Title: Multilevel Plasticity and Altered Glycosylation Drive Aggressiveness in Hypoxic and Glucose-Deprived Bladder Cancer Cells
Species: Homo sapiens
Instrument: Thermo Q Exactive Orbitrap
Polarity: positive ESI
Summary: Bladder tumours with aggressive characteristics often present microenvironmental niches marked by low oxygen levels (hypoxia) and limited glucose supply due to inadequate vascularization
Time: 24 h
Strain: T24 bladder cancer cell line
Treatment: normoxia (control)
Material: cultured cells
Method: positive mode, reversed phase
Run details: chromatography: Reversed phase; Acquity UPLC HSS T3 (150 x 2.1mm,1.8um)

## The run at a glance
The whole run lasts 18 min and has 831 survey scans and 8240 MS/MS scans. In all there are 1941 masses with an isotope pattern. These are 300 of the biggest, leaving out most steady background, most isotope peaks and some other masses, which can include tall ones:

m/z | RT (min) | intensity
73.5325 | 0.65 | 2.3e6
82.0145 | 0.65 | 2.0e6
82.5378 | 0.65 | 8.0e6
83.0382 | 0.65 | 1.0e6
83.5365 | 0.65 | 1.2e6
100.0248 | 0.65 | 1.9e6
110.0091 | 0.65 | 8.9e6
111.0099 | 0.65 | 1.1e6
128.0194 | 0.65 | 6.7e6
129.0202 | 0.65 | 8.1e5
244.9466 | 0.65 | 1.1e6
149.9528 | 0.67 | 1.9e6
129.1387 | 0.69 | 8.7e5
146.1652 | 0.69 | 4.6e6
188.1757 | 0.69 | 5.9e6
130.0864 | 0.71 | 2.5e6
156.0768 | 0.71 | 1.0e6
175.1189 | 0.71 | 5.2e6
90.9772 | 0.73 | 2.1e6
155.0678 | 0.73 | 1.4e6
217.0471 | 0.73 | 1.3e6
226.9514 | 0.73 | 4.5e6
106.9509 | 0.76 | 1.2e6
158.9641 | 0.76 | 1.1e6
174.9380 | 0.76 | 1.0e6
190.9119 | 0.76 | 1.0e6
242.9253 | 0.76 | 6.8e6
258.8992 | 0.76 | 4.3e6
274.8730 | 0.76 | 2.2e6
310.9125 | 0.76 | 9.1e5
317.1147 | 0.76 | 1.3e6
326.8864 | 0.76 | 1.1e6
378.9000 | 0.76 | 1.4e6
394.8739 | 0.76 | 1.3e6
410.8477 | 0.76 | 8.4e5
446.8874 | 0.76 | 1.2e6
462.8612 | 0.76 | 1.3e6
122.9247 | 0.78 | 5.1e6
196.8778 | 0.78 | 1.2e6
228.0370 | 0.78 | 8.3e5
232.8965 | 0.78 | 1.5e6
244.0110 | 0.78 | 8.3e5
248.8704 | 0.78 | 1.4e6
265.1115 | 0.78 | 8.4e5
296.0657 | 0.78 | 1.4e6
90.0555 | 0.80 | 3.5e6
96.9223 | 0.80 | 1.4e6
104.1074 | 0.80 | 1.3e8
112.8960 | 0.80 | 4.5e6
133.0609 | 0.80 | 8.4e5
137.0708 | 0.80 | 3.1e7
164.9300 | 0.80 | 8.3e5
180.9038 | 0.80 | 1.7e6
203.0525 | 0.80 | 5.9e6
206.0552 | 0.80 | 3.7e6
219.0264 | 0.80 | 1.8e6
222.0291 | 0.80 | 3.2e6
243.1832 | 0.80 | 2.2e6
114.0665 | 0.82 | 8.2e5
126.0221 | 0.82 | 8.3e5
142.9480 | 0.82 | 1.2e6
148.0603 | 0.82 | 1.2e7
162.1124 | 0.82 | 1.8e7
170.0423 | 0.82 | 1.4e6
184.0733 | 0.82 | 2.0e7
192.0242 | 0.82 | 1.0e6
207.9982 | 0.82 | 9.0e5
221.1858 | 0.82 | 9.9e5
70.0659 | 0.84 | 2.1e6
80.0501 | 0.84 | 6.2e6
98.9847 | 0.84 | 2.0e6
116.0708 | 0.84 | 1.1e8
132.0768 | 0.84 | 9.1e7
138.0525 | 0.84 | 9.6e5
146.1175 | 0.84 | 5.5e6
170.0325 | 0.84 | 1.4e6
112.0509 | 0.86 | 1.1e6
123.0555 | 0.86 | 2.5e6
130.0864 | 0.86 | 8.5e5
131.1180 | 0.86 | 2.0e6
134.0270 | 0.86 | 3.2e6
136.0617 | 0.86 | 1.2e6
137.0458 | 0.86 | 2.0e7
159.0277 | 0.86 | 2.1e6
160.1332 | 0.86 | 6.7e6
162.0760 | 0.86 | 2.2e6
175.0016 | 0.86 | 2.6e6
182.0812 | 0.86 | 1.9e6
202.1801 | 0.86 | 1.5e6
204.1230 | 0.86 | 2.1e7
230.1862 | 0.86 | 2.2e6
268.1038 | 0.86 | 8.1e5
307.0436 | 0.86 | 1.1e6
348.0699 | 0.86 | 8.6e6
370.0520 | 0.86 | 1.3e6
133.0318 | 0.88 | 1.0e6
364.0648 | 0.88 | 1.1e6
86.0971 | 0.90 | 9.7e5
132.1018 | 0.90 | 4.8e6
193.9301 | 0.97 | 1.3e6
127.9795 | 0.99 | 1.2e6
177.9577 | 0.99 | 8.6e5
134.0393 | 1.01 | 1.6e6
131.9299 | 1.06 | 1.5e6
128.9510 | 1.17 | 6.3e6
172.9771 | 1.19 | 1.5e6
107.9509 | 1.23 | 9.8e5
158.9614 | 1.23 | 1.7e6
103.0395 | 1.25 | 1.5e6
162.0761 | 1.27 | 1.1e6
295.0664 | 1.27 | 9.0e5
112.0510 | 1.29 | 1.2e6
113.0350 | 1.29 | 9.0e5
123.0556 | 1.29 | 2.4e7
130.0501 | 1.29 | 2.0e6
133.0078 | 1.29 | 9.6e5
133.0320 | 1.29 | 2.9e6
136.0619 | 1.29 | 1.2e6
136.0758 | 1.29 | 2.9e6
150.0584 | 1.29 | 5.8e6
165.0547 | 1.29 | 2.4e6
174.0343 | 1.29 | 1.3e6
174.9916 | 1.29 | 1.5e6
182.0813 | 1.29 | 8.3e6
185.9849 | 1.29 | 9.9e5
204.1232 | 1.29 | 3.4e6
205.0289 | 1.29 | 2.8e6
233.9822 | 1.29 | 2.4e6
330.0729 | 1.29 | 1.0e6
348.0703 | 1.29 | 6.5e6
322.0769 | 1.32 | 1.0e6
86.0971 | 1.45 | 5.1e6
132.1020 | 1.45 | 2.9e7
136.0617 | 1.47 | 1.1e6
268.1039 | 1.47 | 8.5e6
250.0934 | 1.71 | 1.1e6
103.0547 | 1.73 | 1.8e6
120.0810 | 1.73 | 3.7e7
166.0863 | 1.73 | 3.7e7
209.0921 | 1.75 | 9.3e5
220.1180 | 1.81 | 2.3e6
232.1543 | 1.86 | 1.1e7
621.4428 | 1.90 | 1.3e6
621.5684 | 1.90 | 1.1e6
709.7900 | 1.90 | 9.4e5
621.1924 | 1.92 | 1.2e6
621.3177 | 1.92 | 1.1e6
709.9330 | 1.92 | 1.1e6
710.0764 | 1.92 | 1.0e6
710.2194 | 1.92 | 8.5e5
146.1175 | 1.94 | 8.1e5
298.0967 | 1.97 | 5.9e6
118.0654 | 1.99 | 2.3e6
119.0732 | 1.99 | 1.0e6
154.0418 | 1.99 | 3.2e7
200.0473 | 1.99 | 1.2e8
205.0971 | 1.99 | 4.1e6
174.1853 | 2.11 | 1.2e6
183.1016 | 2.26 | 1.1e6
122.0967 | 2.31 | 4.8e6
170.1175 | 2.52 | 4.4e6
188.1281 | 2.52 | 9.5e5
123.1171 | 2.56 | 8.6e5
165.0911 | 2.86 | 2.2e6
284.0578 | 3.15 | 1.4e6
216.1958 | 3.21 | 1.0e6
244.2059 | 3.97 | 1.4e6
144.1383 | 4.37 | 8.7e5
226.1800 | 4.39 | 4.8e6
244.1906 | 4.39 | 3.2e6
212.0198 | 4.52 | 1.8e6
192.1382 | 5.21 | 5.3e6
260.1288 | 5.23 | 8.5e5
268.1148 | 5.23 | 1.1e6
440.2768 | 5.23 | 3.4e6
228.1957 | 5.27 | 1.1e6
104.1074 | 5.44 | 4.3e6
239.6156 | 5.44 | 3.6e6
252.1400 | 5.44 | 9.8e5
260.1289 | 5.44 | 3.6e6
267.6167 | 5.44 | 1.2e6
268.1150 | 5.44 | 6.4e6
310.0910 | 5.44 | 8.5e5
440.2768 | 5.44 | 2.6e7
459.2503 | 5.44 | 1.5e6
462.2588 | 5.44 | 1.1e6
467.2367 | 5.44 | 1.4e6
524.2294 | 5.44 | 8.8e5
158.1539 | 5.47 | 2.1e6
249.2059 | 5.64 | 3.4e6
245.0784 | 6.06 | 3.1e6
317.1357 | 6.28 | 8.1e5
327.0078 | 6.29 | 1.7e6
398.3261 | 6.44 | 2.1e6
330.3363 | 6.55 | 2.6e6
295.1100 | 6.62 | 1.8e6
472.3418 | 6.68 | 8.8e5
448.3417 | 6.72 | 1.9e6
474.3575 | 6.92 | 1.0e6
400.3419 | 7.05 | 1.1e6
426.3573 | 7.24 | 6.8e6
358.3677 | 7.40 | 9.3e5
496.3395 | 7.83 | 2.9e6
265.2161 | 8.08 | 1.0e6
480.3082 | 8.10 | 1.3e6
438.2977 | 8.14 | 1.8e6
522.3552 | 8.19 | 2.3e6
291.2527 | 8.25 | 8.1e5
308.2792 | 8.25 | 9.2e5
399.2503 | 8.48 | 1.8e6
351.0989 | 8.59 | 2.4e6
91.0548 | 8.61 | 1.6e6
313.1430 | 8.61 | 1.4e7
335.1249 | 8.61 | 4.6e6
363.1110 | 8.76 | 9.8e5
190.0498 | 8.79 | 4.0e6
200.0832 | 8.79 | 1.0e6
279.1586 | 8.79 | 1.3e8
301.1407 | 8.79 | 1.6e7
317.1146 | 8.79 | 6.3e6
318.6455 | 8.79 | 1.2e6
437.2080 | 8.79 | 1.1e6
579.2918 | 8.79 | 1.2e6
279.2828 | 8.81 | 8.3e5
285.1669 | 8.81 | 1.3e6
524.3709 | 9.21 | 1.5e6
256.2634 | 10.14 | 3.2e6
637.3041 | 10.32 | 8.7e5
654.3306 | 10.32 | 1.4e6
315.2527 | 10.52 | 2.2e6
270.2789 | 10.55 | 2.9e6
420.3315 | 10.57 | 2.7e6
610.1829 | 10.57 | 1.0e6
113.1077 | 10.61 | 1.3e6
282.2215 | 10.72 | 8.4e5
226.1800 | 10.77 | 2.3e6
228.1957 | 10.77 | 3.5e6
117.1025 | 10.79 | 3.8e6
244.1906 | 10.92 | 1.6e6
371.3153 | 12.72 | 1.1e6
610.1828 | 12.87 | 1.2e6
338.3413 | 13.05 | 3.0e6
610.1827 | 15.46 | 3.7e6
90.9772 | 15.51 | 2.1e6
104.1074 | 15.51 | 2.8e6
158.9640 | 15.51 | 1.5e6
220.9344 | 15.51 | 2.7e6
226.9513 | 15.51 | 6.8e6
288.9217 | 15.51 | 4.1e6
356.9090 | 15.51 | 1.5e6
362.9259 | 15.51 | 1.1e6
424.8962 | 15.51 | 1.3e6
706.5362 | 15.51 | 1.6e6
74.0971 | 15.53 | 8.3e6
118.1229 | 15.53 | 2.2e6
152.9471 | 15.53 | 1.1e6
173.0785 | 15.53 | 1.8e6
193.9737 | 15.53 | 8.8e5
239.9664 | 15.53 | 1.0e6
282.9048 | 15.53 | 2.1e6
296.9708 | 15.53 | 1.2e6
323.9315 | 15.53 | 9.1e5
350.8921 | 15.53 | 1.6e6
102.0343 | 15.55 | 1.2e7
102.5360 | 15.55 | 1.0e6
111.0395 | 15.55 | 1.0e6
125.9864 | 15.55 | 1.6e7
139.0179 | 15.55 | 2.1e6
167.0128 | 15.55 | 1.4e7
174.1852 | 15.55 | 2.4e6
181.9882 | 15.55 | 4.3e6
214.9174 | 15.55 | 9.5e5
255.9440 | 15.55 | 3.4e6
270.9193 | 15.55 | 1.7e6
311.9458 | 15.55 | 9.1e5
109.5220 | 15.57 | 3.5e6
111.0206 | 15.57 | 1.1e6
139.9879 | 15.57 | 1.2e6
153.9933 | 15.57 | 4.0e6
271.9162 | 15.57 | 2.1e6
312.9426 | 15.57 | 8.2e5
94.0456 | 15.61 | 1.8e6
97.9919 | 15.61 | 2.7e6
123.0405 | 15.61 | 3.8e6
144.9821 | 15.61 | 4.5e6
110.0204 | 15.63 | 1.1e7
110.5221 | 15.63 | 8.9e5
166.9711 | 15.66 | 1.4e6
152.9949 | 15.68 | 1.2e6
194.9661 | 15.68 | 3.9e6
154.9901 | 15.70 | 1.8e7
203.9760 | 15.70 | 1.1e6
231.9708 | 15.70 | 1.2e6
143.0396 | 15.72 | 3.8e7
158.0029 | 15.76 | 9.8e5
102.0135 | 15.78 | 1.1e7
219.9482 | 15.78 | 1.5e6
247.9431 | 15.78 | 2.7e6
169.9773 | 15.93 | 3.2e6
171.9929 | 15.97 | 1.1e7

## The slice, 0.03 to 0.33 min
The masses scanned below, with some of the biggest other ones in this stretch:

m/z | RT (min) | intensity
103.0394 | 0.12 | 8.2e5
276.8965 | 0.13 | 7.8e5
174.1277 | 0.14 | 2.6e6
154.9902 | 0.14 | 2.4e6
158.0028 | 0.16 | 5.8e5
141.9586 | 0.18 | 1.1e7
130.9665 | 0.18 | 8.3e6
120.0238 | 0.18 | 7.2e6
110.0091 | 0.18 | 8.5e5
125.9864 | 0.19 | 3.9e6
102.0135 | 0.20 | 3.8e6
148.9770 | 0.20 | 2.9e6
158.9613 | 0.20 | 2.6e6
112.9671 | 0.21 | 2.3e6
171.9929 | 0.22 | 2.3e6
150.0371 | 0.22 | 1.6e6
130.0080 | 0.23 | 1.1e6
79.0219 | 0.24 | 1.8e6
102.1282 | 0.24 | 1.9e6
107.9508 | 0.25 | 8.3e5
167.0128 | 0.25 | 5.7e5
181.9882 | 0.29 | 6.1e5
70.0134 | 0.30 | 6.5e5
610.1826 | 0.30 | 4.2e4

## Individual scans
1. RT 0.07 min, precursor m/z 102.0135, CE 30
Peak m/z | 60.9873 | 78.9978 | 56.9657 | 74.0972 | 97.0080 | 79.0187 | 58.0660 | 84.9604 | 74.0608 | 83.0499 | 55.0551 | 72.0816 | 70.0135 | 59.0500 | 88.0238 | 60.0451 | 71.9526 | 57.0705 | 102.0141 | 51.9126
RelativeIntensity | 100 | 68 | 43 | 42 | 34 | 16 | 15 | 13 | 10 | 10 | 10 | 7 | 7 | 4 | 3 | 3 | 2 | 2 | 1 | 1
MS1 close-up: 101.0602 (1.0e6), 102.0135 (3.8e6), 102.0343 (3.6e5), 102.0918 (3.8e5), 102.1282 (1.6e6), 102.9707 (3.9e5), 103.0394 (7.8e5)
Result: No annotation.

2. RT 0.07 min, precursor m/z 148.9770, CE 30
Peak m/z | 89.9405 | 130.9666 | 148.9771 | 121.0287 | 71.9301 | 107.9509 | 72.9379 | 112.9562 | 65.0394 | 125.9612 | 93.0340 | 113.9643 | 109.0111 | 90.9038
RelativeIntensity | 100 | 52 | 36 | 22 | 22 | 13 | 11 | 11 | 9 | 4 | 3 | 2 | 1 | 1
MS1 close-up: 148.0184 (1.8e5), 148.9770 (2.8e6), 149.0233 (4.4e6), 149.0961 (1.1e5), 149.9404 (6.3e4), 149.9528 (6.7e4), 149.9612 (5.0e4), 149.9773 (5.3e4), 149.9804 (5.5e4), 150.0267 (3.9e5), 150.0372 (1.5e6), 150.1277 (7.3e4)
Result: Reads as inorganic or metal-containing ion. Estimated probability 0.80. The spectrum may be mixed.

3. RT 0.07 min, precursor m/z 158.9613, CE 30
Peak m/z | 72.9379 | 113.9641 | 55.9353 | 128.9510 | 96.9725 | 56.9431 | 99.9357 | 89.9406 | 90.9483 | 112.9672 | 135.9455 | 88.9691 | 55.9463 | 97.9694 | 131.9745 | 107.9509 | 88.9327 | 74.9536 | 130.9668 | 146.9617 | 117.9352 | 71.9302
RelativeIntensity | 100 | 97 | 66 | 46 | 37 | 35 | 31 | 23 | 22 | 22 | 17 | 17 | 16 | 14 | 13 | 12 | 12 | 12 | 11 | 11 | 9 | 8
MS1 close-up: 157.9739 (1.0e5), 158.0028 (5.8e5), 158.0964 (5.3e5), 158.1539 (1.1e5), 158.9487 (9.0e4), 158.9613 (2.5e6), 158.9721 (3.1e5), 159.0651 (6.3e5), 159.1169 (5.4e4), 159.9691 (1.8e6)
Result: Reads as salt cluster ion. Estimated probability 0.80.

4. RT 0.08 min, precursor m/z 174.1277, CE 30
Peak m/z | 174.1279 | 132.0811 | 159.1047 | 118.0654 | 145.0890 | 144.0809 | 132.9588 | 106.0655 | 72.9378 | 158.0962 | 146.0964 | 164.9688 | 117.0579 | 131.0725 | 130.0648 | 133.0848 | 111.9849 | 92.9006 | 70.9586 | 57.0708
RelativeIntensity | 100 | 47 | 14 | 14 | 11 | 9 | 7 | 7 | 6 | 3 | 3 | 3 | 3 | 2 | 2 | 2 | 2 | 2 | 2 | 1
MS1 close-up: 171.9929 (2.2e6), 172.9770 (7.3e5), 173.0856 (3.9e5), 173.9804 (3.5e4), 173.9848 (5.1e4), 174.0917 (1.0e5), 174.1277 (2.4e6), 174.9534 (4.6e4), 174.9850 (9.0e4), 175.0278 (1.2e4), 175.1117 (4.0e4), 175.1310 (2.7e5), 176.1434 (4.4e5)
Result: Likely 2,2,4-Trimethyl-1,2-dihydroquinoline, CC1=CC(C)(C)Nc2ccccc21 (C12H15N, [M+H]+). Estimated probability 0.86. Class: Quinolines and derivatives.
Ranked candidates for C12H15N [M+H]+: 2,2,4-Trimethyl-1,2-dihydroquinoline, CC1=CC(C)(C)Nc2ccccc21 0.86; none of these 0.14
Annotated peaks: 106.0655 = C7H8N+ (loss of C5H8); 118.0654 = C8H8N+ (loss of C4H8); 130.0648 = C9H8N+ (loss of C3H8); 132.0811 = C9H10N+ (loss of C3H6); 144.0809 = C10H10N+ (loss of C2H6); 145.0890 = C10H11N+•; 146.0964 = C10H12N+ (loss of C2H4); 158.0962 = C11H12N+ (loss of CH4); 159.1047 = C11H13N+•; 174.1279 = precursor

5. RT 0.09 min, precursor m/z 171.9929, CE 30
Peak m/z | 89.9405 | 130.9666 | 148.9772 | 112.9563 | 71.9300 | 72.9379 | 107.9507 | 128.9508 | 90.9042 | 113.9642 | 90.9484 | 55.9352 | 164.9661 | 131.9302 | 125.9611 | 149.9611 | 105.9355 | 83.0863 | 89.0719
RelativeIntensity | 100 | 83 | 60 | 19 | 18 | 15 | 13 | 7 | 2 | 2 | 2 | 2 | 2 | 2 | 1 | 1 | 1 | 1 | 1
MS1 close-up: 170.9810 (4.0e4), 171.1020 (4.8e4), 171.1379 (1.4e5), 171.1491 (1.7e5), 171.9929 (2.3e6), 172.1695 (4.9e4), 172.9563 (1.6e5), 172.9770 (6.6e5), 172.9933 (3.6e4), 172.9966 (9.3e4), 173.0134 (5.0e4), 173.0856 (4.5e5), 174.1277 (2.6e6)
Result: Reads as inorganic or metal-containing ion. Estimated probability 0.80.

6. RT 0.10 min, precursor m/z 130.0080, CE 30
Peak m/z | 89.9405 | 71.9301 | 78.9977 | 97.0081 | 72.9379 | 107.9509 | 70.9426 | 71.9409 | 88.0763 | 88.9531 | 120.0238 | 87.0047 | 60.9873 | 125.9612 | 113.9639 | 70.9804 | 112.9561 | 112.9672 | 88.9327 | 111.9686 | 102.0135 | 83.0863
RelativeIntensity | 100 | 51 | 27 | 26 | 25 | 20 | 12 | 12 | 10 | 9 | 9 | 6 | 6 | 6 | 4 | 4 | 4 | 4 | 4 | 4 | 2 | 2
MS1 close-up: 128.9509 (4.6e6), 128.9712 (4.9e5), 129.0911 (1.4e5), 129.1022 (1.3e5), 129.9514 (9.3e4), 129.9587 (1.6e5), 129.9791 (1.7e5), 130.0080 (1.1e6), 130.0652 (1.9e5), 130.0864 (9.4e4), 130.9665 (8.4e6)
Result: Reads as inorganic or metal-containing ion. Estimated probability 0.80. The spectrum may be mixed.

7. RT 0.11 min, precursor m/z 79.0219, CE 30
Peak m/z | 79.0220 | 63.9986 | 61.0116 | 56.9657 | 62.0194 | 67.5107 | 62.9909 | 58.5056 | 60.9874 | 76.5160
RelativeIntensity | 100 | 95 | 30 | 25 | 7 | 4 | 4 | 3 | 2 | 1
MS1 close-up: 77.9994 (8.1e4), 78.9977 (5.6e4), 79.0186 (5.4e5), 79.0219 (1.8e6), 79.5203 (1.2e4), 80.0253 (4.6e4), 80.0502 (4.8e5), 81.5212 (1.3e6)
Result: Best ion formula, uncertain: C2H7OS+. Estimated probability 0.90.
Ranked candidates for C2H6OS [M+H]+: Dimethyl sulfoxide, C[S+](C)[O-] 0.40; 2-Mercaptoethanol, OCCS 0.04; none of these 0.56
Annotated peaks: 61.0116 = C2H5S+ (loss of H2O); 79.0220 = precursor

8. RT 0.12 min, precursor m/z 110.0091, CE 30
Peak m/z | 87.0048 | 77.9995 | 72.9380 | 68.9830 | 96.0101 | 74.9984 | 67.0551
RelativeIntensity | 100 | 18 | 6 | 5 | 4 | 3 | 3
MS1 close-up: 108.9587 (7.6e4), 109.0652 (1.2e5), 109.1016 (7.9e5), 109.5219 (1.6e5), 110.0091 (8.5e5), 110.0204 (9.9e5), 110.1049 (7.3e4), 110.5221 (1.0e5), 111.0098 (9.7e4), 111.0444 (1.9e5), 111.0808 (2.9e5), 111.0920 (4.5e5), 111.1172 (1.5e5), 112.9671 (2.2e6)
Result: Likely magnesium adduct ion: MgC3H4NO2+. Estimated probability 0.76. The spectrum may be mixed.

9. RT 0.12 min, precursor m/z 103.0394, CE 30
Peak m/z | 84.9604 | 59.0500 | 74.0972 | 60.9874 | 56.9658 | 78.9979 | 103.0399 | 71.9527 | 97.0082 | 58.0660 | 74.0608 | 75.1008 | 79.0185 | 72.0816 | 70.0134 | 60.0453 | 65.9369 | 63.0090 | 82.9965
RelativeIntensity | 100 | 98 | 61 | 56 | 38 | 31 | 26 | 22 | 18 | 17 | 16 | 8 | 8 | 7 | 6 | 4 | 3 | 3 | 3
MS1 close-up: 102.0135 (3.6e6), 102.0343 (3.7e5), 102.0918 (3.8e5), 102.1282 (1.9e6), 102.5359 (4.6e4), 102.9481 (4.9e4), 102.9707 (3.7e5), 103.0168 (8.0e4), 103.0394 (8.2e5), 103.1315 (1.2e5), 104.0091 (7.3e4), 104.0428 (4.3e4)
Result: Best ion formula, uncertain: C4H7O3+. This spectrum alone may not be enough to confirm it.

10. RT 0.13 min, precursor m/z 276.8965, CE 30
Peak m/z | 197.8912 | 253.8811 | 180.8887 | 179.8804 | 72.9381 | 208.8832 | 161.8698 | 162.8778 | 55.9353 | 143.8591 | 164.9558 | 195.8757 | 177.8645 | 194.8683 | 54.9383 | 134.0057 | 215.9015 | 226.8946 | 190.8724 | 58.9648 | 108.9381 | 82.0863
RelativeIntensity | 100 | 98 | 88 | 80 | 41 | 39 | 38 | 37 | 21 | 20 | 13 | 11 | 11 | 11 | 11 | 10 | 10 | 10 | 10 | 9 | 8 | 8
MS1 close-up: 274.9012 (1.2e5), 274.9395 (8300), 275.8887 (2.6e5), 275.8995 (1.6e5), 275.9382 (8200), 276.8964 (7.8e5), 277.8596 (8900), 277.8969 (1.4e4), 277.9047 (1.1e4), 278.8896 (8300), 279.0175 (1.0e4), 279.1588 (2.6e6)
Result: Reads as inorganic or metal-containing ion. Estimated probability 0.80.

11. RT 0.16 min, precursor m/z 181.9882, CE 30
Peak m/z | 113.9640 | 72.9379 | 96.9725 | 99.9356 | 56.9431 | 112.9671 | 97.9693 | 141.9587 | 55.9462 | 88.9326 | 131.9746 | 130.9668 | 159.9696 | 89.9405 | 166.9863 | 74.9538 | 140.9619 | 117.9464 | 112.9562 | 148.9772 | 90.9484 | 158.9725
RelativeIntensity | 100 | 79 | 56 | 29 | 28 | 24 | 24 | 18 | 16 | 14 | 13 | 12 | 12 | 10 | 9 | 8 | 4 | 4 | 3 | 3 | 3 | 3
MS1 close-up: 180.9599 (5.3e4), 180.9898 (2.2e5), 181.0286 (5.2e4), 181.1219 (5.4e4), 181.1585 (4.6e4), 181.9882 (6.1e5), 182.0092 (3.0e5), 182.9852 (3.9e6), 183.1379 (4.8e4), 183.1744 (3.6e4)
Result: Reads as inorganic or metal-containing ion. Estimated probability 0.80.

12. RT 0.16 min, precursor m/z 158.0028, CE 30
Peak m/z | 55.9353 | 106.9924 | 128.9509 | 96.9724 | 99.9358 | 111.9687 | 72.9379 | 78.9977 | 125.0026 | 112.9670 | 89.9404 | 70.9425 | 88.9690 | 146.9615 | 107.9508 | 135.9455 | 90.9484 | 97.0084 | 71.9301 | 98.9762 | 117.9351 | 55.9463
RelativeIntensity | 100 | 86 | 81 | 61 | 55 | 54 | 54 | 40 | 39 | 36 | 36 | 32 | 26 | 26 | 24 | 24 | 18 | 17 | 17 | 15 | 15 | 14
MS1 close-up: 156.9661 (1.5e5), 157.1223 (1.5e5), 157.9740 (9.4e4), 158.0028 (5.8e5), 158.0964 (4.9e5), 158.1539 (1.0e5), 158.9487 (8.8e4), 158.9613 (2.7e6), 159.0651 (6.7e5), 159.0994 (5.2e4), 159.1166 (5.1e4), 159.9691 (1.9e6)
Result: Reads as inorganic or metal-containing ion. Estimated probability 0.80. The spectrum may be mixed.

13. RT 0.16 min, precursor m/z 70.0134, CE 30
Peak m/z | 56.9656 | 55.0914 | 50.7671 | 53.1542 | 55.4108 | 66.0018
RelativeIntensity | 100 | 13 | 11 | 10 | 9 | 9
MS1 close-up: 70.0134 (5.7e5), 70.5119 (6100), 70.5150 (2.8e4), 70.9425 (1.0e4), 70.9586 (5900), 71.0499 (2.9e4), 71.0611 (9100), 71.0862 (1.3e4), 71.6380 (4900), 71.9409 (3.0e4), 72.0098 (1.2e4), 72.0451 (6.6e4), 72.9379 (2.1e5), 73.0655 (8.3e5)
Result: Reads as inorganic or metal-containing ion. This scan alone may not settle the call. Estimated probability 0.78.

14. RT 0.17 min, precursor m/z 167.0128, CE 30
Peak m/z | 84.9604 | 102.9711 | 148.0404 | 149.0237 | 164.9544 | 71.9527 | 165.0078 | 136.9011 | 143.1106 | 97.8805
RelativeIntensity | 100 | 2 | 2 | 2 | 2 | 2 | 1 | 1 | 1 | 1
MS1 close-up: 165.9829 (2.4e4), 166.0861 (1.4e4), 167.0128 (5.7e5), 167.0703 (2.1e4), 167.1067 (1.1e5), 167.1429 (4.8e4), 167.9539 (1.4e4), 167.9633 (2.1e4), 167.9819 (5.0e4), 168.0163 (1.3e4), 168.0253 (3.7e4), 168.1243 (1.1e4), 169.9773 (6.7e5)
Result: Reads as inorganic or metal-containing ion. Estimated probability 0.80.

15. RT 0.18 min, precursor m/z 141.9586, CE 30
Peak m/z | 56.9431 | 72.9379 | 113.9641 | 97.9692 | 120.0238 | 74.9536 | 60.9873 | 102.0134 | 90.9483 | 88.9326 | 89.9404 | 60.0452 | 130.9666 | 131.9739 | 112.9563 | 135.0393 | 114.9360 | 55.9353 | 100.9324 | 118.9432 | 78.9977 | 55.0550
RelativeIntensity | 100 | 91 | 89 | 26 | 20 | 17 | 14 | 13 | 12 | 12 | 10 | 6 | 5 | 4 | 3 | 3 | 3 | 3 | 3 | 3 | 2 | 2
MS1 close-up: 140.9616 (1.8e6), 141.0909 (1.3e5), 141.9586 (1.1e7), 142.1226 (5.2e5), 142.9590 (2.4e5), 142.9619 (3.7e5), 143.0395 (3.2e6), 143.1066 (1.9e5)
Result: Reads as inorganic or metal-containing ion. Estimated probability 0.80.

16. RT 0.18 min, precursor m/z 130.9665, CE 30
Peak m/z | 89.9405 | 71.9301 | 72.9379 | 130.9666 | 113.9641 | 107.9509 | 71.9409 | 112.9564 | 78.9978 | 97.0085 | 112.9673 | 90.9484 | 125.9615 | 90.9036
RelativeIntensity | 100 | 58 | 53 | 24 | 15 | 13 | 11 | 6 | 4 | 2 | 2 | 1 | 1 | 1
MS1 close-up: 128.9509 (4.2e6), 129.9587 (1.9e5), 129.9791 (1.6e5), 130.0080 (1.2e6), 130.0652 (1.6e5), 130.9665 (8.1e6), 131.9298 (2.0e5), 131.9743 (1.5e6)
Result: Reads as inorganic or metal-containing ion. Estimated probability 0.80.

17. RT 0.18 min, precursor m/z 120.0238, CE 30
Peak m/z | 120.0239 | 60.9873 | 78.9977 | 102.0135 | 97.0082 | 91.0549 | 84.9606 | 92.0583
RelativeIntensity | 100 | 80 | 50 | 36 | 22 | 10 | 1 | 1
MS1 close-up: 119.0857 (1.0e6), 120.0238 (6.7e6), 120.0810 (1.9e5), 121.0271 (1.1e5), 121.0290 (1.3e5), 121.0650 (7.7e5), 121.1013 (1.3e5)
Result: Losses from the precursor: H2O to 102.0135.

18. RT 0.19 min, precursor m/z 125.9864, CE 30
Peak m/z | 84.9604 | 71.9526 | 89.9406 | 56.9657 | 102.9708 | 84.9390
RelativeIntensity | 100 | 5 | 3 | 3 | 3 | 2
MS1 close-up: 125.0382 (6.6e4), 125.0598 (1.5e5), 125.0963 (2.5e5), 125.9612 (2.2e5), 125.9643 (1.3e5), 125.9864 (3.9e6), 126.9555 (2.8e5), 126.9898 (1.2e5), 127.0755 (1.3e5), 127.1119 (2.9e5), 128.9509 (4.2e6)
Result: Likely calcium adduct ion: CaC3H4NO2+. Estimated probability 0.65.

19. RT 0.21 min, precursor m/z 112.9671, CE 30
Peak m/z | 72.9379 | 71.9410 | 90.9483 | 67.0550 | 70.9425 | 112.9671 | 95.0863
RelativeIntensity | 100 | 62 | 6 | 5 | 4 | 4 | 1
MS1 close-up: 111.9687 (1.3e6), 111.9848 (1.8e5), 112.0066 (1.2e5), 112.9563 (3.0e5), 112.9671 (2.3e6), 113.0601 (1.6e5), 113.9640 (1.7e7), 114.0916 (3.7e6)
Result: Reads as inorganic or metal-containing ion. Estimated probability 0.80.

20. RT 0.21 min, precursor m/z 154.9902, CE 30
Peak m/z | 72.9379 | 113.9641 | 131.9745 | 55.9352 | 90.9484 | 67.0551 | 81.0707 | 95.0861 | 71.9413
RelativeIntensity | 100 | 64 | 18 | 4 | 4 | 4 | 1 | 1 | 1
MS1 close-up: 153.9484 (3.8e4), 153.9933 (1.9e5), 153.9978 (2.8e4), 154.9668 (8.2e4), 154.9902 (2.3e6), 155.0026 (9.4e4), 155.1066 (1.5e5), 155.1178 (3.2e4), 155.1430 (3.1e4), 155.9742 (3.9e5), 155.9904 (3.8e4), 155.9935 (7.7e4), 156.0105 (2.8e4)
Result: Reads as inorganic or metal-containing ion. Estimated probability 0.80.

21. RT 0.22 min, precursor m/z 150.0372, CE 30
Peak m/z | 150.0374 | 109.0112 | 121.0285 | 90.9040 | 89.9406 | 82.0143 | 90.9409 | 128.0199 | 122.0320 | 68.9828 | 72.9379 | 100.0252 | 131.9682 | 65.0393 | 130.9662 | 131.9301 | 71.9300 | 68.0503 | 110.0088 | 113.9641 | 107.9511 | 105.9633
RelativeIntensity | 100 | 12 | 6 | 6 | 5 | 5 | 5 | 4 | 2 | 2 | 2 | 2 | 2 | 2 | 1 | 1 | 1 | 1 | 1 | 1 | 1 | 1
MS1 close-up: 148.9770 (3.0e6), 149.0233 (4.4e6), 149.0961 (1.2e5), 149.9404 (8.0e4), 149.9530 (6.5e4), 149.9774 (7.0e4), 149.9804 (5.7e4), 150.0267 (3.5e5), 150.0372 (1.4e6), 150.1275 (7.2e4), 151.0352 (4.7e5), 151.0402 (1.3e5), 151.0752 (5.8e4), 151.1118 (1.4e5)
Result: Ion formula C8H8NS+; adduct and structure open.

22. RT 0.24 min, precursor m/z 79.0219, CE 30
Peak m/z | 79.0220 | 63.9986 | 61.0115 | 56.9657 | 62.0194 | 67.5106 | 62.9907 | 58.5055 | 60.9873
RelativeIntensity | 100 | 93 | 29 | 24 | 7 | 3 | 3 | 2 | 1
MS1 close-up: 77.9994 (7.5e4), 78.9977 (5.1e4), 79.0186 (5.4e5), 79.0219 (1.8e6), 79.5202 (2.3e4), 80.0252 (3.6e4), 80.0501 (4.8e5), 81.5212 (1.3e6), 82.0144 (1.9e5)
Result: Best ion formula, uncertain: C2H7OS+. Estimated probability 0.90.
Ranked candidates for C2H6OS [M+H]+: Dimethyl sulfoxide, C[S+](C)[O-] 0.40; 2-Mercaptoethanol, OCCS 0.04; none of these 0.56
Annotated peaks: 61.0115 = C2H5S+ (loss of H2O); 79.0220 = precursor

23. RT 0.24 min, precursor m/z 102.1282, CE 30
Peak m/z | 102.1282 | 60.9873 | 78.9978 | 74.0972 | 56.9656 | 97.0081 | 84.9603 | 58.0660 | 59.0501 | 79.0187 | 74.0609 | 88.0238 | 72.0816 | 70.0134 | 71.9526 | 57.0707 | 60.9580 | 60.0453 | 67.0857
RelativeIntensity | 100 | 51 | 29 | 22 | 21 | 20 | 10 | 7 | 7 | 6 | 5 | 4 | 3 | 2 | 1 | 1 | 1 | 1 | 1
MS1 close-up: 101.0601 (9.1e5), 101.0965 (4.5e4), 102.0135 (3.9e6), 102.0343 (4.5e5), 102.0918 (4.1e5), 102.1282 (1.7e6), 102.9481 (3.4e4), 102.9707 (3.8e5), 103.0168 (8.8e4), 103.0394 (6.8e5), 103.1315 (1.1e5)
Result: Best ion formula, uncertain: C6H16N+. This scan alone may not settle the call. The spectrum may be mixed.

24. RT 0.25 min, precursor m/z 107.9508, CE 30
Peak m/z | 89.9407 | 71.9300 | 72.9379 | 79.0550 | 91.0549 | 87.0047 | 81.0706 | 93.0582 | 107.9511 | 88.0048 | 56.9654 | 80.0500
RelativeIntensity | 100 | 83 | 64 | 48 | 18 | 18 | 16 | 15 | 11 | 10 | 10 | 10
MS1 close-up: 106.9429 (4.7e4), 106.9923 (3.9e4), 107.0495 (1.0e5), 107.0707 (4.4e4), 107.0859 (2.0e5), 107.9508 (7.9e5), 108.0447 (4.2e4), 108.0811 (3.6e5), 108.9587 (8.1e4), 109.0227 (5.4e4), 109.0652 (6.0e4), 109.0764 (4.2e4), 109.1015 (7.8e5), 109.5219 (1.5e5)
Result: Likely iron adduct ion: FeH4O3+. Estimated probability 0.97.

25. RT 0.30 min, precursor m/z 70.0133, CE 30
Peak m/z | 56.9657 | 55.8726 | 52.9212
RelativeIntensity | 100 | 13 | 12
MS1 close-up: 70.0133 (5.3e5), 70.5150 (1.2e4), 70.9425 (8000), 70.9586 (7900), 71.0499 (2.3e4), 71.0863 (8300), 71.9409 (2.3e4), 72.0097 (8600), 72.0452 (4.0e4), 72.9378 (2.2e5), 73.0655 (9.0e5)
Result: Reads as inorganic or metal-containing ion. This scan alone may not settle the call. Estimated probability 0.78.

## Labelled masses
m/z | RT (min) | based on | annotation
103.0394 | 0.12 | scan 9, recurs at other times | tentatively C4H7O3+ (perhaps background, or a peak's tail)
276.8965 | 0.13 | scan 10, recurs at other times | probably an inorganic or metal-containing ion (perhaps background, or a peak's tail)
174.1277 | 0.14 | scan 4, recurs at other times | likely 2,2,4-Trimethyl-1,2-dihydroquinoline, C12H15N [M+H]+, usually a lab contaminant (perhaps background, or a peak's tail)
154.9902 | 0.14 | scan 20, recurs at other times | probably an inorganic or metal-containing ion (perhaps background, or a peak's tail)
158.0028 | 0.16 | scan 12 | probably an inorganic or metal-containing ion
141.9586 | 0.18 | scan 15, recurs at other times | probably an inorganic or metal-containing ion (perhaps background, or a peak's tail)
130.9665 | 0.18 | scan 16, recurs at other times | probably an inorganic or metal-containing ion (perhaps background, or a peak's tail)
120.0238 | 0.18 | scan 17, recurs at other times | unknown (perhaps background, or a peak's tail)
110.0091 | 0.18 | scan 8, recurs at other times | probably a magnesium adduct ion (perhaps background, or a peak's tail)
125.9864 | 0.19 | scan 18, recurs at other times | probably a calcium adduct ion (perhaps background, or a peak's tail)
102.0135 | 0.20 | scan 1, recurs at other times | unknown (perhaps background, or a peak's tail)
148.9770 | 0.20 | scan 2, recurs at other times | probably an inorganic or metal-containing ion (perhaps background, or a peak's tail)
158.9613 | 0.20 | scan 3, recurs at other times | probably a salt cluster ion (perhaps background, or a peak's tail)
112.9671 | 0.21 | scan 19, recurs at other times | probably an inorganic or metal-containing ion (perhaps background, or a peak's tail)
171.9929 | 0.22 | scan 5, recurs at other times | probably an inorganic or metal-containing ion (perhaps background, or a peak's tail)
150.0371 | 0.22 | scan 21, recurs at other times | probably C8H8NS+ (perhaps background, or a peak's tail)
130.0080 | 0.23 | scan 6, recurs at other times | probably an inorganic or metal-containing ion (perhaps background, or a peak's tail)
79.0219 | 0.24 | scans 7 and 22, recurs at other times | tentatively C2H7OS+ (perhaps background, or a peak's tail)
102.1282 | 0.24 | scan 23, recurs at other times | tentatively C6H16N+ (the spectrum may be mixed) (perhaps background, or a peak's tail)
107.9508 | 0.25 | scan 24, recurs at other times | probably an iron adduct ion (perhaps background, or a peak's tail)
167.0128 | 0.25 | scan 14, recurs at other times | probably an inorganic or metal-containing ion (perhaps background, or a peak's tail)
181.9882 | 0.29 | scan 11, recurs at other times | probably an inorganic or metal-containing ion (perhaps background, or a peak's tail)
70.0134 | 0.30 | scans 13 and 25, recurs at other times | probably an inorganic or metal-containing ion (perhaps background, or a peak's tail)
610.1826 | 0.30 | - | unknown